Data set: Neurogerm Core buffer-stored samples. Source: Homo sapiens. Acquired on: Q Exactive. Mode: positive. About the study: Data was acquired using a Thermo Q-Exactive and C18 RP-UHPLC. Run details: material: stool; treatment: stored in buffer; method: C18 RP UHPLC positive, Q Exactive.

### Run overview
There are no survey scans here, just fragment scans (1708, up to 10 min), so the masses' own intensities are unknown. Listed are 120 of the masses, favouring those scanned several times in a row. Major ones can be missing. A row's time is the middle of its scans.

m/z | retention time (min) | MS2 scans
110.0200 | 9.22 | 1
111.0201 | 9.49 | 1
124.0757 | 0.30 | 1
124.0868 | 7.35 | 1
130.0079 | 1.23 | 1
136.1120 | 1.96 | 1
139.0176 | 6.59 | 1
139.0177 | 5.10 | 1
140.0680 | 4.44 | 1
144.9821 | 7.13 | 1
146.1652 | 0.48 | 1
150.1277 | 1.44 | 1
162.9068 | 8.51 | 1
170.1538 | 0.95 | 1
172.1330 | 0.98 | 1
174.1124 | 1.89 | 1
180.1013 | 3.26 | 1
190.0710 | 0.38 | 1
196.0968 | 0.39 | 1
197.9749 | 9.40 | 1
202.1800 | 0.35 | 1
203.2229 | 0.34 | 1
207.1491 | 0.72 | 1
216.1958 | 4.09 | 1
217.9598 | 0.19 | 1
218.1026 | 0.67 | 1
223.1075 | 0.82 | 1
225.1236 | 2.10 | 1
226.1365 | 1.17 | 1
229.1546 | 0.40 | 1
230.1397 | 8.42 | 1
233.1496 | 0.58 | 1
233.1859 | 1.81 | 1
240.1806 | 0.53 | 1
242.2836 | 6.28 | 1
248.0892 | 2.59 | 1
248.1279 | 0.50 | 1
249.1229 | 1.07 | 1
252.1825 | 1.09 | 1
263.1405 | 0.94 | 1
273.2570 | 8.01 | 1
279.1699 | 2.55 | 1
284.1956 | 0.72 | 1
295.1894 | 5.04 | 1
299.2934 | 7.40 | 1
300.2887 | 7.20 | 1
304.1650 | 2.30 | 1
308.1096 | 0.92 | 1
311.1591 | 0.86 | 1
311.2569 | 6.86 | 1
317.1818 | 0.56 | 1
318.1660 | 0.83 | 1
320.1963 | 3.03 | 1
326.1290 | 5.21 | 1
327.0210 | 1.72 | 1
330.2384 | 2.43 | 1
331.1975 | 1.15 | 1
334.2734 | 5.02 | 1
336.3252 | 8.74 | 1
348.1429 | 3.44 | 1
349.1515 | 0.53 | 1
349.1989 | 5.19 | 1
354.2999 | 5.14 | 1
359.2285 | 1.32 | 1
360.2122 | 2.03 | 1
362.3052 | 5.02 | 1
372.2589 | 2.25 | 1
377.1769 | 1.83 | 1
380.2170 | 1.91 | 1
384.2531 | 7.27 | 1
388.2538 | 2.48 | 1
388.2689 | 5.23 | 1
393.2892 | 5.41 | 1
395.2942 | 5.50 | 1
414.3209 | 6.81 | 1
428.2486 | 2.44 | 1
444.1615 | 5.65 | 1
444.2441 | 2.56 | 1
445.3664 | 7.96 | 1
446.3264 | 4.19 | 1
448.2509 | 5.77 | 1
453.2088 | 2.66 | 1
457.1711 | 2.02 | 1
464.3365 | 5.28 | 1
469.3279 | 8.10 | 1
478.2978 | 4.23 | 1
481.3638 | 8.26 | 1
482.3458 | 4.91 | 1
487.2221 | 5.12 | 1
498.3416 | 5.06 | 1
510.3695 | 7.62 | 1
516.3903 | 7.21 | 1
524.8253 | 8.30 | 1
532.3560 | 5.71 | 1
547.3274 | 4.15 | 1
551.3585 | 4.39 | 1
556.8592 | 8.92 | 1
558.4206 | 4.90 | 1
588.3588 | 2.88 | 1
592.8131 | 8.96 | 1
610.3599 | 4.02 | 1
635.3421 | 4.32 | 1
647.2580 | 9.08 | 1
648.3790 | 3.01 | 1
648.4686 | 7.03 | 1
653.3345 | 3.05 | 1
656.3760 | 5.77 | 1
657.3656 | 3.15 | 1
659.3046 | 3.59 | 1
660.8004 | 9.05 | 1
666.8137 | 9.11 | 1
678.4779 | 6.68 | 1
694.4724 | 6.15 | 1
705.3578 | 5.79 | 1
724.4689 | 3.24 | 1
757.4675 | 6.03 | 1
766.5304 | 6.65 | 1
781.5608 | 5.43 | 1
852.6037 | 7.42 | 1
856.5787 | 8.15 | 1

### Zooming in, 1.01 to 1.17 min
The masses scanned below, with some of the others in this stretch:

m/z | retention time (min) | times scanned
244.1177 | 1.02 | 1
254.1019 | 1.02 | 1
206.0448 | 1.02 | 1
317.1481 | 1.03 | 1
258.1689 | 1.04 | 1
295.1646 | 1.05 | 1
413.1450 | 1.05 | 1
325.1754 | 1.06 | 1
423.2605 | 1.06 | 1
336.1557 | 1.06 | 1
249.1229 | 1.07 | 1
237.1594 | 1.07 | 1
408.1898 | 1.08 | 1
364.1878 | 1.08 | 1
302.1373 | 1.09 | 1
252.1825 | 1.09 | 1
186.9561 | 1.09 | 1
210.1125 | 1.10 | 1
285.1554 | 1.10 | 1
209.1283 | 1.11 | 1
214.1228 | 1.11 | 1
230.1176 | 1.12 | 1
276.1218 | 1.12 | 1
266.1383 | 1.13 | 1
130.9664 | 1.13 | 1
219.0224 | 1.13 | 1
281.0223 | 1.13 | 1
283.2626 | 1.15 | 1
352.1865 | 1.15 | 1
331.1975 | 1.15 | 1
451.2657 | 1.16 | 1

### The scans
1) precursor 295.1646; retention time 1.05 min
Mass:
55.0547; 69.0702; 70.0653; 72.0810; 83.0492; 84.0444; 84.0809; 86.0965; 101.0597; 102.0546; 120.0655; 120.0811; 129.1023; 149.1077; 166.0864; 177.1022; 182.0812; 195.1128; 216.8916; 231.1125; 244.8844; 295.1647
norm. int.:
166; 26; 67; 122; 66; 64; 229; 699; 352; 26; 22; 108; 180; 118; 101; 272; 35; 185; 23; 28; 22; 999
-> Likely formula C15H22N2O4 ([M+H]+, ion C15H23N2O4+). (p = 0.72).
Peaks:
55.0547: C4H7+
70.0653: C4H8N+
72.0810: C4H10N+
83.0492: C5H7O+
84.0444: C4H6NO+
84.0809: C5H10N+
86.0965: C5H12N+
101.0597: C5H9O2+
120.0811: C8H10N+
129.1023: C6H13N2O+
149.1077: C9H13N2+
166.0864: C9H12NO2+
177.1022: C10H13N2O+
182.0812: C9H12NO3+
195.1128: C10H15N2O2+
231.1125: C13H15N2O2+
295.1647: C15H23N2O4+ precursor

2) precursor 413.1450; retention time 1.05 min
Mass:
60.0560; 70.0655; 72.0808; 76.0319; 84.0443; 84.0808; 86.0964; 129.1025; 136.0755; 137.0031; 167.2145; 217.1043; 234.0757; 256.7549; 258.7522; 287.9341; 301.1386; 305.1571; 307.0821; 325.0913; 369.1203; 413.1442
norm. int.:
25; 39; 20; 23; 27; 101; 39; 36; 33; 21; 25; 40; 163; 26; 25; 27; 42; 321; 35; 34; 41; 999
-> Low-mass fragments fit 129.1025 C6H13N2O+, 86.0964 C5H12N+, 84.0808 C5H10N+, 84.0443 C4H6NO+, 72.0808 C4H10N+, 70.0655 C4H8N+.

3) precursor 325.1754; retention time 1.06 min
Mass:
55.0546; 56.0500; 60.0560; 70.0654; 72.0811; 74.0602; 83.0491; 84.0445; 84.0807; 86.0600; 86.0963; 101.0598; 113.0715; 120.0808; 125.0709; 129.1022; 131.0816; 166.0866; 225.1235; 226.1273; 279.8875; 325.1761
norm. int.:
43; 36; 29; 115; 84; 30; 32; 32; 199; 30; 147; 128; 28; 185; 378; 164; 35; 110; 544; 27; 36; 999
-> Ion formula probably C16H25N2O5+. This spectrum alone may not be enough to confirm it. (p = 0.68).
Peaks:
55.0546: C4H7+
56.0500: C3H6N+
70.0654: C4H8N+
72.0811: C4H10N+
74.0602: C3H8NO+
83.0491: C5H7O+
84.0445: C4H6NO+
84.0807: C5H10N+
86.0600: C4H8NO+
86.0963: C5H12N+
101.0598: C5H9O2+
113.0715: C5H9N2O+
120.0808: C8H10N+
125.0709: C6H9N2O+
129.1022: C6H13N2O+
131.0816: C5H11N2O2+
166.0866: C9H12NO2+
225.1235: C11H17N2O3+
325.1761: C16H25N2O5+ precursor

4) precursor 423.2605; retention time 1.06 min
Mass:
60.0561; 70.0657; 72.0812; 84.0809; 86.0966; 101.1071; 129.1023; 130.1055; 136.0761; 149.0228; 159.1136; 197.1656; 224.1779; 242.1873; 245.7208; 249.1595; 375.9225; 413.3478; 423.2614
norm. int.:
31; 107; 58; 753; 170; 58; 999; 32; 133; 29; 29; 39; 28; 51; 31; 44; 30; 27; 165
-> Tentatively Lys-Leu-Tyr, CC(C)CC(NC(=O)C(N)CCCCN)C(=O)NC(Cc1ccc(O)cc1)C(=O)O or a related isomer (C21H34N4O5, [M+H]+). (p = 0.53). Likely class: Polypeptides.
Possible structures for C21H34N4O5 [M+H]+ (probability):
Lys-Leu-Tyr, CC(C)CC(NC(=O)C(N)CCCCN)C(=O)NC(Cc1ccc(O)cc1)C(=O)O, p=24%
Lys-Ile-Tyr, CCC(C)C(NC(=O)C(N)CCCCN)C(=O)NC(Cc1ccc(O)cc1)C(=O)O, p=13%
Leu-Lys-Tyr, CC(C)CC(N)C(=O)NC(CCCCN)C(=O)NC(Cc1ccc(O)cc1)C(=O)O, p=11%
something else, p=52%
Peaks:
70.0657: C4H8N+
72.0812: C4H10N+
84.0809: C5H10N+
86.0966: C5H12N+
101.1071: C5H13N2+
129.1023: C6H13N2O+
136.0761: C8H10NO+
249.1595: C14H21N2O2+
423.2614: C21H35N4O5+ precursor

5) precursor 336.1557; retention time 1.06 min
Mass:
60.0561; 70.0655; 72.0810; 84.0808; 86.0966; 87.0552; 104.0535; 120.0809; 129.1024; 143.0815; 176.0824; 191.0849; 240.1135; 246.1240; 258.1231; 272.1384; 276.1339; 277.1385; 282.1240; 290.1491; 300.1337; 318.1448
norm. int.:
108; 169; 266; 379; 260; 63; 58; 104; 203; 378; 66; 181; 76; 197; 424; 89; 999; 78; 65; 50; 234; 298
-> Likely formula C16H21N3O5 ([M+H]+, ion C16H22N3O5+). A better scan would help confirm this. (p = 0.81).
Peaks:
70.0655: C4H8N+
72.0810: C4H10N+
84.0808: C5H10N+
86.0966: C5H12N+
87.0552: C3H7N2O+
120.0809: C8H10N+
129.1024: C6H13N2O+
143.0815: C6H11N2O2+
176.0824: C9H10N3O+
191.0849: C15H11+
240.1135: C14H14N3O+
246.1240: C13H16N3O2+
258.1231: C14H16N3O2+
272.1384: C15H18N3O2+
276.1339: C14H18N3O3+
282.1240: C16H16N3O2+
290.1491: C15H20N3O3+
300.1337: C16H18N3O3+
318.1448: C16H20N3O4+

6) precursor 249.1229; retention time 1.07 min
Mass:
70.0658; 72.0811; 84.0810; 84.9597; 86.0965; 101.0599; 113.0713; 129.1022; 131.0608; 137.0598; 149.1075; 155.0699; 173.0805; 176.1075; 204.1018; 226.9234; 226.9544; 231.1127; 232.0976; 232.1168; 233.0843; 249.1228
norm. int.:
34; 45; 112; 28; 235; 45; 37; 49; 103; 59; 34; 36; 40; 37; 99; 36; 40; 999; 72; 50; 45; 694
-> Composition C13H17N2O3+; not identified further. (p = 0.97).
Peaks:
72.0811: C4H10N+
84.0810: C5H10N+
86.0965: C5H12N+
101.0599: C5H9O2+
129.1022: C6H13N2O+
131.0608: C8H7N2+
137.0598: C8H9O2+
204.1018: C12H14NO2+
231.1127: C13H15N2O2+
232.0976: C13H14NO3+
249.1228: C13H17N2O3+ precursor

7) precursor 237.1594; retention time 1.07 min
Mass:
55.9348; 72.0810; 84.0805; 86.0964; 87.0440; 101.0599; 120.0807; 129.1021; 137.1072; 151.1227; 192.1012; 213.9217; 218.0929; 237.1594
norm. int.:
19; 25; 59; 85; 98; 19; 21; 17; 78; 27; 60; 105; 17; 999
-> Ion formula probably C13H21N2O2+. (p = 0.69).
Peaks:
72.0810: C4H10N+
84.0805: C5H10N+
86.0964: C5H12N+
87.0440: C4H7O2+
101.0599: C5H9O2+
120.0807: C8H10N+
129.1021: C6H13N2O+
137.1072: C8H13N2+
151.1227: C9H15N2+
192.1012: C11H14NO2+
237.1594: C13H21N2O2+ precursor

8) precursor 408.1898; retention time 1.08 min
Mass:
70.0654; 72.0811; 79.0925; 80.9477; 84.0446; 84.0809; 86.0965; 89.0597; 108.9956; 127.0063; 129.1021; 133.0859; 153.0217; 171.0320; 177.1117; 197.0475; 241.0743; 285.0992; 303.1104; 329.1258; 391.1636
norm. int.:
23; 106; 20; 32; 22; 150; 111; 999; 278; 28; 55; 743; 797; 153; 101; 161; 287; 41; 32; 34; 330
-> Likely formula C14H30O10S ([M+NH4]+, ion C14H34NO10S+). (p = 0.92).
Possible structures for C14H30O10S [M+NH4]+ (probability):
O=S(=O)(O)CCOCCOCCOCCOCCOCCOCCO (in silico), p=19%
something else, p=81%
Peaks:
89.0597: C4H9O2+
108.9956: C2H5O3S+
133.0859: C6H13O3+
153.0217: C4H9O4S+
171.0320: C4H11O5S+
177.1117: C8H17O4+
197.0475: C6H13O5S+
391.1636: C14H31O10S+

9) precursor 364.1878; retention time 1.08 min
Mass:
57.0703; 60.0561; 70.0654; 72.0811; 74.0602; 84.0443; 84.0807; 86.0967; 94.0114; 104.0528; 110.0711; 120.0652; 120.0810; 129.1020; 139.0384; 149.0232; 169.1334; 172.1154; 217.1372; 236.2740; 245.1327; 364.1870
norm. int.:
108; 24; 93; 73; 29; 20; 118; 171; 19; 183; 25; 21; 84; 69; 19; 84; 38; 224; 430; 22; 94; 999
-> Low-mass fragments fit 120.0810 C8H10N+, 110.0711 C5H8N3+, 86.0967 C5H12N+, 84.0807 C5H10N+, 74.0602 C3H8NO+, 72.0811 C4H10N+, 70.0654 C4H8N+, 57.0703 C4H9+.

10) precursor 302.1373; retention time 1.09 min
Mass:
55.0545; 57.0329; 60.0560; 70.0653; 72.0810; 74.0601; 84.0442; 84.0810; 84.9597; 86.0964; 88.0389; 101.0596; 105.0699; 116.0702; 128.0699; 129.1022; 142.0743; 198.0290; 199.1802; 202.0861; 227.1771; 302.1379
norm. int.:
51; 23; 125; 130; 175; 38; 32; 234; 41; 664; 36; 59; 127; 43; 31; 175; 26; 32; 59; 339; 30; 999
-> Ion formula probably C17H20NO4+. (p = 0.63).
Peaks:
55.0545: C4H7+
70.0653: C4H8N+
72.0810: C4H10N+
74.0601: C3H8NO+
84.0442: C4H6NO+
84.0810: C5H10N+
86.0964: C5H12N+
88.0389: C3H6NO2+
101.0596: C5H9O2+
105.0699: C8H9+
116.0702: C5H10NO2+
128.0699: C6H10NO2+
202.0861: C12H12NO2+
302.1379: C17H20NO4+ precursor

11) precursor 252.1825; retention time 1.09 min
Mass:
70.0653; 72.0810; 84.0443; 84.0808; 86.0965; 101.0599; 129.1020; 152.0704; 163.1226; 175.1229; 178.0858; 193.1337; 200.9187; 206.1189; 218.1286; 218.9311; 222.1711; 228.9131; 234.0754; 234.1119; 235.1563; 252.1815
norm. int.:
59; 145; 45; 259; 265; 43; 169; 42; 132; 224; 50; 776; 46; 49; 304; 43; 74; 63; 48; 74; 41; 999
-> Ion formula probably C12H22N5O+. (p = 0.65).
Possible structures for C12H21N5O [M+H]+ (probability):
Arglecin, CC(C)Cc1ncc(CCCNC(=N)N)[nH]c1=O, p=35%
CC(C)C1C(=O)C(CCCNC(=N)N)=NC=C1N, p=19%
something else, p=46%
Peaks:
70.0653: C4H8N+
72.0810: C4H10N+
84.0443: C4H6NO+
84.0808: C5H10N+
86.0965: C5H12N+
129.1020: C6H13N2O+
163.1226: C10H15N2+
175.1229: C11H15N2+
193.1337: C11H17N2O+
222.1711: C11H20N5+
235.1563: C12H19N4O+
252.1815: C12H22N5O+ precursor

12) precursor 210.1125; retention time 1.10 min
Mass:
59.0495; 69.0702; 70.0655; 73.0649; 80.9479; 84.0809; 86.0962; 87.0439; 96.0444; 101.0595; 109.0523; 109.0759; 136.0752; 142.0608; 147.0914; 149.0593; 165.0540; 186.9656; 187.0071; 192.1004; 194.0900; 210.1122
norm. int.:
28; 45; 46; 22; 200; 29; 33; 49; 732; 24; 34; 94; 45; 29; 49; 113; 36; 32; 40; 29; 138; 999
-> Likely formula C11H15NO3 ([M+H]+, ion C11H16NO3+). (p = 0.77).
Peaks:
69.0702: C5H9+
70.0655: C4H8N+
86.0962: C5H12N+
87.0439: C4H7O2+
96.0444: C5H6NO+
136.0752: C8H10NO+
149.0593: C9H9O2+
165.0540: C9H9O3+
210.1122: C11H16NO3+ precursor

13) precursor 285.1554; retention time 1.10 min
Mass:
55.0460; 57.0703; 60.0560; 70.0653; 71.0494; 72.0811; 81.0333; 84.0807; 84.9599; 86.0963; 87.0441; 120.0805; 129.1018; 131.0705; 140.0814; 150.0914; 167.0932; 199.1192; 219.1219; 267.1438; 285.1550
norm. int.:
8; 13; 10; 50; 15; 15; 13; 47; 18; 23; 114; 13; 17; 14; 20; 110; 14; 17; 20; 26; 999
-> Likely formula C12H20N4O4 ([M+H]+, ion C12H21N4O4+). (p = 0.74).
Peaks:
57.0703: C4H9+
70.0653: C4H8N+
71.0494: C4H7O+
72.0811: C4H10N+
81.0333: C5H5O+
84.0807: C5H10N+
86.0963: C5H12N+
87.0441: C4H7O2+
120.0805: C8H10N+
129.1018: C6H13N2O+
131.0705: C6H11O3+
140.0814: C6H10N3O+
150.0914: C9H12NO+
167.0932: C7H11N4O+
199.1192: C8H15N4O2+
267.1438: C12H19N4O3+
285.1550: C12H21N4O4+ precursor

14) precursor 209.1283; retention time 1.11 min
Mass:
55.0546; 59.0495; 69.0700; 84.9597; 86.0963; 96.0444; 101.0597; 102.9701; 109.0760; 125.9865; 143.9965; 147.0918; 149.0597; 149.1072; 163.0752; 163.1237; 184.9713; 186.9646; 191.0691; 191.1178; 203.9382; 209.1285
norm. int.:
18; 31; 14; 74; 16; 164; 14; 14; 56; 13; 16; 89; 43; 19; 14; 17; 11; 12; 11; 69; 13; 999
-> Composition C11H17N2O2+; not identified further. (p = 0.94).
Peaks:
55.0546: C4H7+
59.0495: C3H7O+
69.0700: C5H9+
86.0963: C5H12N+
96.0444: C5H6NO+
101.0597: C5H9O2+
109.0760: C6H9N2+
147.0918: C9H11N2+
149.0597: C9H9O2+
149.1072: C9H13N2+
163.0752: C10H11O2+
163.1237: C10H15N2+
191.1178: C11H15N2O+
209.1285: C11H17N2O2+ precursor

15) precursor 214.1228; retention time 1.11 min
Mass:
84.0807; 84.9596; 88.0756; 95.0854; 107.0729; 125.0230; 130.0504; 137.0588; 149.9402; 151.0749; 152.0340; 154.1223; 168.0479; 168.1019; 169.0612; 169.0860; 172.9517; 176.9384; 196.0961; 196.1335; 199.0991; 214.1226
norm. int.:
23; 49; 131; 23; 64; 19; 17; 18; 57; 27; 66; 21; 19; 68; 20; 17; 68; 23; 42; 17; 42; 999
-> Low-mass fragments fit 95.0854 C7H11+.

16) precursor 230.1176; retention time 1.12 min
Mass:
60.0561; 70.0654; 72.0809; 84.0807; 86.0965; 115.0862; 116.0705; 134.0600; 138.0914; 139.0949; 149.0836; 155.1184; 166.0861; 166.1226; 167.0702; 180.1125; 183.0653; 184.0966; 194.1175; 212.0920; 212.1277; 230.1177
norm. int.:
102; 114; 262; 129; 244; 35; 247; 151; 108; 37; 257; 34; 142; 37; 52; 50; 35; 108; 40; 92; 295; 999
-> Ion formula probably C14H16NO2+. A better scan would help confirm this. (p = 0.83).
Peaks:
70.0654: C4H8N+
72.0809: C4H10N+
84.0807: C5H10N+
116.0705: C5H10NO2+
134.0600: C8H8NO+
138.0914: C8H12NO+
149.0836: C9H11NO+•
166.0861: C9H12NO2+
230.1177: C14H16NO2+ precursor

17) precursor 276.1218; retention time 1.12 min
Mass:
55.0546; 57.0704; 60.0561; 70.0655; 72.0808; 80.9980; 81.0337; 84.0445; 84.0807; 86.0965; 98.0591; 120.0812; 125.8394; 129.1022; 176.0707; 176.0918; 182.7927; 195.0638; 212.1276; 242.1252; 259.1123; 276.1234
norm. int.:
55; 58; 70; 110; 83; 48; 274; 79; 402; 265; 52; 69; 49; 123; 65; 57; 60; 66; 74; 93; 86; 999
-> Likely formula C15H17NO4 ([M+H]+, ion C15H18NO4+). A better scan would help confirm this. (p = 0.72).
Peaks:
55.0546: C4H7+
57.0704: C4H9+
70.0655: C4H8N+
72.0808: C4H10N+
80.9980: C4HO2+
81.0337: C5H5O+
84.0445: C4H6NO+
84.0807: C5H10N+
86.0965: C5H12N+
98.0591: C5H8NO+
120.0812: C8H10N+
176.0707: C10H10NO2+
176.0918: C7H14NO4+
276.1234: C15H18NO4+ precursor

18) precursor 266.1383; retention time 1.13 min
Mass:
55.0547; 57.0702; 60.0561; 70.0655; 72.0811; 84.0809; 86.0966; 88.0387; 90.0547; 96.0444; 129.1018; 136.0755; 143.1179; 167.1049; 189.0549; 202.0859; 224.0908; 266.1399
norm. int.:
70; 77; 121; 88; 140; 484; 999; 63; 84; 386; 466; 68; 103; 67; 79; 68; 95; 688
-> Ion formula probably C14H20NO4+. (p = 0.69).
Peaks:
55.0547: C4H7+
57.0702: C4H9+
70.0655: C4H8N+
72.0811: C4H10N+
84.0809: C5H10N+
86.0966: C5H12N+
88.0387: C3H6NO2+
90.0547: C3H8NO2+
96.0444: C5H6NO+
136.0755: C8H10NO+
189.0549: C11H9O3+
202.0859: C12H12NO2+
224.0908: C11H14NO4+
266.1399: C14H20NO4+ precursor

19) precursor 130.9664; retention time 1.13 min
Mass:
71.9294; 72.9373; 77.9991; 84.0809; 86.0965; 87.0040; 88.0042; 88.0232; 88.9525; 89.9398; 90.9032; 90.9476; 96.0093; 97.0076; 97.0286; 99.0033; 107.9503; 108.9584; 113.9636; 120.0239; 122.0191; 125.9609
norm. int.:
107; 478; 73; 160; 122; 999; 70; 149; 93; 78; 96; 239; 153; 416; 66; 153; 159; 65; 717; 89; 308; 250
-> Reads as iron adduct ion (FeC2H5NO2+). (p = 0.97)

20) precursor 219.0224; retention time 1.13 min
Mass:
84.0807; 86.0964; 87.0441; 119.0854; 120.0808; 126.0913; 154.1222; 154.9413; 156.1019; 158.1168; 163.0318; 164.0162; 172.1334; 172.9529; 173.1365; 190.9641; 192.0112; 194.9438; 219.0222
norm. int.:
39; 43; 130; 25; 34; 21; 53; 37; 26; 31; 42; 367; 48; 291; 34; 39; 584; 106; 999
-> Precursor loses HCN to 192.0112.

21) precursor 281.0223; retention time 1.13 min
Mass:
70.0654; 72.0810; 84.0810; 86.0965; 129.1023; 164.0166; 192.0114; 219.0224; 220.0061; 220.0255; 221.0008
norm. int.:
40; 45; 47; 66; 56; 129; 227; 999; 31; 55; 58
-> Ion formula probably C11H9N2O5S+. (p = 0.74).
Peaks:
164.0166: C8H6NOS+
192.0114: C9H6NO2S+
219.0224: C10H7N2O2S+
221.0008: C9H5N2O3S+

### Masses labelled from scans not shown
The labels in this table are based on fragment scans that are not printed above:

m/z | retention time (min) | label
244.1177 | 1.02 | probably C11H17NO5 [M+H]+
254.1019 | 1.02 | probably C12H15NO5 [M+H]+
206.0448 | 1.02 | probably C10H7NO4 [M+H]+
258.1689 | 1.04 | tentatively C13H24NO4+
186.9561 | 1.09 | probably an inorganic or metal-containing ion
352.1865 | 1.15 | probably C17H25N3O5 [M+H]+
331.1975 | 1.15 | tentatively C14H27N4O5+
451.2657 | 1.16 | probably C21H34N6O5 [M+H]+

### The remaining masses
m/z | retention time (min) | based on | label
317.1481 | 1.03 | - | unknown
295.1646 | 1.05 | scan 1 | probably C15H22N2O4 [M+H]+
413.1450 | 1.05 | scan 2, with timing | probably [M+Na]+ of the molecule that gives 408.1898 (C14H30O10S)
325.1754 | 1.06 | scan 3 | tentatively C16H25N2O5+
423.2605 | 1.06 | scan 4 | tentatively Lys-Leu-Tyr or an isomer, C21H34N4O5 [M+H]+
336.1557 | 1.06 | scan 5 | probably C16H21N3O5 [M+H]+
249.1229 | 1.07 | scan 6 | C13H17N2O3+
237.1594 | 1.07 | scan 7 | tentatively C13H21N2O2+
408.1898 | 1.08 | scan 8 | probably C14H30O10S [M+NH4]+
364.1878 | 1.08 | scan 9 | unknown
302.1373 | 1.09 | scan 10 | tentatively C17H20NO4+
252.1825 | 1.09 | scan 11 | tentatively C12H22N5O+
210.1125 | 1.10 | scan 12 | probably C11H15NO3 [M+H]+
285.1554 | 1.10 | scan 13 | probably C12H20N4O4 [M+H]+
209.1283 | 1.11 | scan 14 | C11H17N2O2+
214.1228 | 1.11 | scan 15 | unknown
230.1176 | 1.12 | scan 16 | tentatively C14H16NO2+
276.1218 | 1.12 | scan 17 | probably C15H17NO4 [M+H]+
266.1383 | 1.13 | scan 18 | tentatively C14H20NO4+
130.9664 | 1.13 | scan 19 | probably an iron adduct ion
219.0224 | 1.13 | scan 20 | unknown
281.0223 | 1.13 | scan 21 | tentatively C11H9N2O5S+
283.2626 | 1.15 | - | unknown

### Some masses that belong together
- At 1.08 min, 2 masses probably come from one molecule, C14H30O10S: 408.1898 [M+NH4]+ and 413.1450 [M+Na]+.